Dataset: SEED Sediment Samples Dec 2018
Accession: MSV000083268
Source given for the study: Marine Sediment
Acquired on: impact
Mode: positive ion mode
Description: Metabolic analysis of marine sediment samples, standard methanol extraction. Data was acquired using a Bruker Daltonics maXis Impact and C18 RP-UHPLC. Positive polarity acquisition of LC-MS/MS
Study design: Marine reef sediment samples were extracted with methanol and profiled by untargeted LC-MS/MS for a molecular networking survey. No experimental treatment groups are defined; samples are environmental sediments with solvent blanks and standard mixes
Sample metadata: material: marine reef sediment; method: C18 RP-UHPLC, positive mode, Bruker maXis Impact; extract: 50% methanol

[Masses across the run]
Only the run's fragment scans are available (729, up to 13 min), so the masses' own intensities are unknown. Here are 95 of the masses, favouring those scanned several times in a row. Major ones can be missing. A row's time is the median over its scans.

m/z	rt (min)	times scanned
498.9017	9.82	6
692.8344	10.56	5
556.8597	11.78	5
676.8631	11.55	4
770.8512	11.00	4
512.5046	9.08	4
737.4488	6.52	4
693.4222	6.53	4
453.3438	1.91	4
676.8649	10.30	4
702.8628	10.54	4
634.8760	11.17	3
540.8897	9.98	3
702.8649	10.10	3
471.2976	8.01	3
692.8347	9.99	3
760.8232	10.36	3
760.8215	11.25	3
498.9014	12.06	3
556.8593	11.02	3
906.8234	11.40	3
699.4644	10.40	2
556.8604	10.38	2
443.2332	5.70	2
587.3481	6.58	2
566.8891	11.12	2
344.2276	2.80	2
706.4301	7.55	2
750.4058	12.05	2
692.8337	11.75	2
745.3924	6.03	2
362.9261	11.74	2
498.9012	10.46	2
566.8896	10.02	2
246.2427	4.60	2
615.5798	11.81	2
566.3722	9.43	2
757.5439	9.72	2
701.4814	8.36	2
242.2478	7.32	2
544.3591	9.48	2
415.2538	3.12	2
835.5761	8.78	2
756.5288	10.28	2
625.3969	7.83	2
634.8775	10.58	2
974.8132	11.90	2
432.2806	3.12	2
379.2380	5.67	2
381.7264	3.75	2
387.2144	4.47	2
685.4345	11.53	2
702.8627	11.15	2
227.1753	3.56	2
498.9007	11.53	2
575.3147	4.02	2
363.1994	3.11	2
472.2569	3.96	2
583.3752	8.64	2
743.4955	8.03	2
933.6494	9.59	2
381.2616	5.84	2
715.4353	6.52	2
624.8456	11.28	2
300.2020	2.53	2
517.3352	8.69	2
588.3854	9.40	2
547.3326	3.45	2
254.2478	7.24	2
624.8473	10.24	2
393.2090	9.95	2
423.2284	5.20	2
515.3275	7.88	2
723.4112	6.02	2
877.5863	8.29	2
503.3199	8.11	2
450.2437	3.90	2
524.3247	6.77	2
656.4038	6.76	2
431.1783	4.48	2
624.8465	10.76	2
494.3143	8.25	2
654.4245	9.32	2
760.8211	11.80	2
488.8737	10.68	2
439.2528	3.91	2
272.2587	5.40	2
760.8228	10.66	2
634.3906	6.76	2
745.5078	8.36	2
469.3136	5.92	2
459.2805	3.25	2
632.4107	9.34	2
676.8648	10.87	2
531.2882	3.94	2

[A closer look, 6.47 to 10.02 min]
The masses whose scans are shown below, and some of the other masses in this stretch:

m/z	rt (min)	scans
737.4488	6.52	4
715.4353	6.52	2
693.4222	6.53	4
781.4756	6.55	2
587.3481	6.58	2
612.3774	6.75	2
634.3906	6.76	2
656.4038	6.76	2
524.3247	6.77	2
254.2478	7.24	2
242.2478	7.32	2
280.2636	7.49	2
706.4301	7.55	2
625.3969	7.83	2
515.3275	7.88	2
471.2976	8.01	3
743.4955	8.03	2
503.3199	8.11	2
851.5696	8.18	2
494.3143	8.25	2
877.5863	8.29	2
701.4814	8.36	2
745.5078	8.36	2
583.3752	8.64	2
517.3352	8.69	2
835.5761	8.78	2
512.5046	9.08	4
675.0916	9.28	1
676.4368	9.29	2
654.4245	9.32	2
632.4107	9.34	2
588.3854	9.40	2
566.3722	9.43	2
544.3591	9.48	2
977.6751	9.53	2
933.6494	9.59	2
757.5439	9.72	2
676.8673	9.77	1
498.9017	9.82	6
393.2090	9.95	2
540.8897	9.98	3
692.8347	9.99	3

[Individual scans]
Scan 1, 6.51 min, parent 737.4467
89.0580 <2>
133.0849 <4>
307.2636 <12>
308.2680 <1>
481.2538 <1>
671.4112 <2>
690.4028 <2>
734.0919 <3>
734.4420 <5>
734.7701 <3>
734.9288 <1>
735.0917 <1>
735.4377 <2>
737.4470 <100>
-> Ion formula probably C40H65O12+. A better scan would help confirm this.

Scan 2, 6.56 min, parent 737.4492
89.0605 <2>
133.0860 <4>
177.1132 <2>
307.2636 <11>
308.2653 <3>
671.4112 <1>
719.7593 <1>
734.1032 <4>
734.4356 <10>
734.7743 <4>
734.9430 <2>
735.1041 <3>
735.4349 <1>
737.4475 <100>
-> Ion formula probably C40H65O12+. A better scan would help confirm this.

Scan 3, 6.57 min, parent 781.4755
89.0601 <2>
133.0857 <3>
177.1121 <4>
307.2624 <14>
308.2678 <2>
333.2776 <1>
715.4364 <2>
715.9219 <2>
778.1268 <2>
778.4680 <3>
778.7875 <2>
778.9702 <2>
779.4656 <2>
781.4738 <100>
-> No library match. No confident formula. Small ions: 133.0857 C6H13O3+, 89.0601 C4H9O2+.

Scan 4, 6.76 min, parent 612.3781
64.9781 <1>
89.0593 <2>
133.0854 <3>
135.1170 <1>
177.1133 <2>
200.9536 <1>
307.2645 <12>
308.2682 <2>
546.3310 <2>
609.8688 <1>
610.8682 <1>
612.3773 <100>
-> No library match. No confident formula. Small ions: 135.1170 C10H15+, 133.0854 C6H13O3+, 89.0593 C4H9O2+.

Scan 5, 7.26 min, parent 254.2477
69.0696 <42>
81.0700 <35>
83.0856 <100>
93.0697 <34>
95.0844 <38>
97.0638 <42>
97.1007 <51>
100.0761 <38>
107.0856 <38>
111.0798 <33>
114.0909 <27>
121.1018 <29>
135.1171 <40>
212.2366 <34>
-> Assigned product ions: 135.1171 C10H15+, 100.0761 C5H10NO+, 97.1007 C7H13+, 97.0638 C6H9O+, 83.0856 C6H11+, 69.0696 C5H9+. Ion formula C16H32NO+; adduct and structure open.

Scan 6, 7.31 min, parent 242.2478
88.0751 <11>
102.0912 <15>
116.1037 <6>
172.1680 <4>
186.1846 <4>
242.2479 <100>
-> Fragment formulas: 102.0912 C5H12NO+, 88.0751 C4H10NO+. Likely formula C15H31NO ([M+H]+, ion C15H32NO+).
Ranked candidates for C15H31NO [M+H]+:
- 0.28 8-methyl-N-pentylnonanamide, CCCCCNC(=O)CCCCCCC(C)C
- 0.16 N-pentyldecanamide, CCCCCCCCCC(=O)NCCCCC
- 0.11 N-tridecylacetamide, CCCCCCCCCCCCCNC(C)=O
- 0.04 7,7-dimethyl-N-pentyloctanamide, CCCCCNC(=O)CCCCCC(C)(C)C
- 0.03 N-methyltetradecanamide, CCCCCCCCCCCCCC(=O)NC
- 0.38 other

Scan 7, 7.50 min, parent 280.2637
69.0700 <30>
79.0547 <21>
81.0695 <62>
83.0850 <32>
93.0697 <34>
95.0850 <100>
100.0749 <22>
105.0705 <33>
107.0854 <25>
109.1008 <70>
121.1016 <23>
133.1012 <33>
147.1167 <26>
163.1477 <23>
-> Assigned ions: 133.1012 C10H13+, 109.1008 C8H13+, 105.0705 C8H9+, 95.0850 C7H11+, 93.0697 C7H9+, 81.0695 C6H9+. Ion formula C18H34NO+; adduct and structure open.

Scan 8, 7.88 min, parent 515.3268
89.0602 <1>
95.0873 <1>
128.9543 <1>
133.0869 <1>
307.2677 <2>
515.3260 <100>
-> Ion formula probably C24H53O7P2+.

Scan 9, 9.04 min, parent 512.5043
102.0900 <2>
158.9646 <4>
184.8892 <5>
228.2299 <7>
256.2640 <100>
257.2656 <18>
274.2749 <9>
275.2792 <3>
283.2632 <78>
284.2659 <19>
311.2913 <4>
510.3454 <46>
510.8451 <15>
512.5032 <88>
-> Ion formula C32H66NO3+; adduct and structure open. A better scan would help confirm this.

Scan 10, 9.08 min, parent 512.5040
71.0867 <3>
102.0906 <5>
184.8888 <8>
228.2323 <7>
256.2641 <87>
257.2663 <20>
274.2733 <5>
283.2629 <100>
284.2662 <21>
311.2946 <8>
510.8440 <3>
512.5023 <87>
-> Assigned ions: 283.2629 C18H35O2+, 256.2641 C16H34NO+. Ion formula C32H66NO3+; adduct and structure open. Class: Fatty Acyls.

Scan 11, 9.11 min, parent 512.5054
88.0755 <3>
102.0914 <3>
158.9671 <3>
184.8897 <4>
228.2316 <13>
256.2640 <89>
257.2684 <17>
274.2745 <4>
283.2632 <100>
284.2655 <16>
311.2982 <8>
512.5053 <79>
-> Fragments: 283.2632 C18H35O2+, 256.2640 C16H34NO+, 228.2316 C14H30NO+. Ion formula C32H66NO3+; adduct and structure open.

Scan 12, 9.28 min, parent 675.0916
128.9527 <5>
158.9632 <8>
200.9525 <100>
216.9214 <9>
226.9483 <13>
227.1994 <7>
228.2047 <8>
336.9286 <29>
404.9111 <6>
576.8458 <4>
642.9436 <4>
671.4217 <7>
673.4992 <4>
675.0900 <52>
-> Likely inorganic or metal-containing ion.

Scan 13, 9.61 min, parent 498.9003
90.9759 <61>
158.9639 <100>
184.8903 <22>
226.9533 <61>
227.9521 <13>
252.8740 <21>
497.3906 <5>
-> Likely salt cluster ion.

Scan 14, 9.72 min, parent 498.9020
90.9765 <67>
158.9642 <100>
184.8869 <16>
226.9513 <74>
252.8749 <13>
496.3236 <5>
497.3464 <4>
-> Likely salt cluster ion.

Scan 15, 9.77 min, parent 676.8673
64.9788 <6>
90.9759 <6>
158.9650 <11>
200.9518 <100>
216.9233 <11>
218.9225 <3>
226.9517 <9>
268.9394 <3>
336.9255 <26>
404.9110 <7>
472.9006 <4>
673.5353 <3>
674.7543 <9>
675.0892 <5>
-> Likely inorganic or metal-containing ion.

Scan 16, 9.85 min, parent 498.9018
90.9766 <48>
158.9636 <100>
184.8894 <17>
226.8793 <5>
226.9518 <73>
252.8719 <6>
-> Likely salt cluster ion.

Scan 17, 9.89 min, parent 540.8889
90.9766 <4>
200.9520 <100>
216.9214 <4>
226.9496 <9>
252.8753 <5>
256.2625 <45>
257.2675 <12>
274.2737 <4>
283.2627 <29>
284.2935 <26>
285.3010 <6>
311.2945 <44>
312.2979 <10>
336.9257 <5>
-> Likely inorganic or metal-containing ion.

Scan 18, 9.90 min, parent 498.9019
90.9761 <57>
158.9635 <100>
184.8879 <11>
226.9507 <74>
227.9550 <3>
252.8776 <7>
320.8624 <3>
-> Likely salt cluster ion.

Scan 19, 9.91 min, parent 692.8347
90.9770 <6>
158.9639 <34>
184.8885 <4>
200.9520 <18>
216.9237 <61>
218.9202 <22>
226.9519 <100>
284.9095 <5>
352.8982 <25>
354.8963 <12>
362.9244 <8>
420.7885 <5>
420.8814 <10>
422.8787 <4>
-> Likely inorganic or metal-containing ion.

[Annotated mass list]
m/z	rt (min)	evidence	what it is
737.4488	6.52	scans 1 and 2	tentatively C40H65O12+, in a PEG-type series, so probably a contaminant
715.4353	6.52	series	probably an ethoxylated polymer, one of a series with steps of C2H4O
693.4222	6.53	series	probably an ethoxylated polymer, one of a series with steps of C2H4O
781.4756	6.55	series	probably an ethoxylated polymer, one of a series with steps of C2H4O
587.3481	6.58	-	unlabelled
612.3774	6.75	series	probably an ethoxylated polymer, one of a series with steps of C2H4O
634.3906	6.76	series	probably an ethoxylated polymer, one of a series with steps of C2H4O
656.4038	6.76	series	probably an ethoxylated polymer, one of a series with steps of C2H4O
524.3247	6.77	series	probably an ethoxylated polymer, one of a series with steps of C2H4O
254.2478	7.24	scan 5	C16H32NO+
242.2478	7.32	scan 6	probably C15H31NO [M+H]+
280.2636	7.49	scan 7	C18H34NO+
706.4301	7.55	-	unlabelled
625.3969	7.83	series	probably an ethoxylated polymer, one of a series with steps of C2H4O
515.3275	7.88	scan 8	tentatively C24H53O7P2+, in a PEG-type series, so probably a contaminant
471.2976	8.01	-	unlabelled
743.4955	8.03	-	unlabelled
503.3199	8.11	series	probably an ethoxylated polymer, one of a series with steps of C2H4O
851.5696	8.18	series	probably an ethoxylated polymer, one of a series with steps of C2H4O
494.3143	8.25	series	probably an ethoxylated polymer, one of a series with steps of C2H4O
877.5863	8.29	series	probably an ethoxylated polymer, one of a series with steps of C2H4O
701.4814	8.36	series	probably an ethoxylated polymer, one of a series with steps of C2H4O
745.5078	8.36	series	probably an ethoxylated polymer, one of a series with steps of C2H4O
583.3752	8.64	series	probably an ethoxylated polymer, one of a series with steps of C2H4O
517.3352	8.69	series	probably an ethoxylated polymer, one of a series with steps of C2H4O
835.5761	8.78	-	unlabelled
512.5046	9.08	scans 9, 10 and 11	probably C32H66NO3+
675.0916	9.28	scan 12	probably an inorganic or metal-containing ion
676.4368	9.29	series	probably an ethoxylated polymer, one of a series with steps of C2H4O
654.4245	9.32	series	probably an ethoxylated polymer, one of a series with steps of C2H4O
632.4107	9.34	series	probably an ethoxylated polymer, one of a series with steps of C2H4O
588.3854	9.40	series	probably an ethoxylated polymer, one of a series with steps of C2H4O
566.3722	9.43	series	probably an ethoxylated polymer, one of a series with steps of C2H4O
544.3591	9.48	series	probably an ethoxylated polymer, one of a series with steps of C2H4O
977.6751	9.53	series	probably an ethoxylated polymer, one of a series with steps of C2H4O
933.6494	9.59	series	probably an ethoxylated polymer, one of a series with steps of C2H4O
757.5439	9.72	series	probably an ethoxylated polymer, one of a series with steps of C2H4O
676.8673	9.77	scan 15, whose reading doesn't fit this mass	unlabelled
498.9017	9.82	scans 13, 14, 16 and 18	probably a salt cluster ion
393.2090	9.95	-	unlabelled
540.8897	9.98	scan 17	probably an inorganic or metal-containing ion
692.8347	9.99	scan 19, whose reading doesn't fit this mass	unlabelled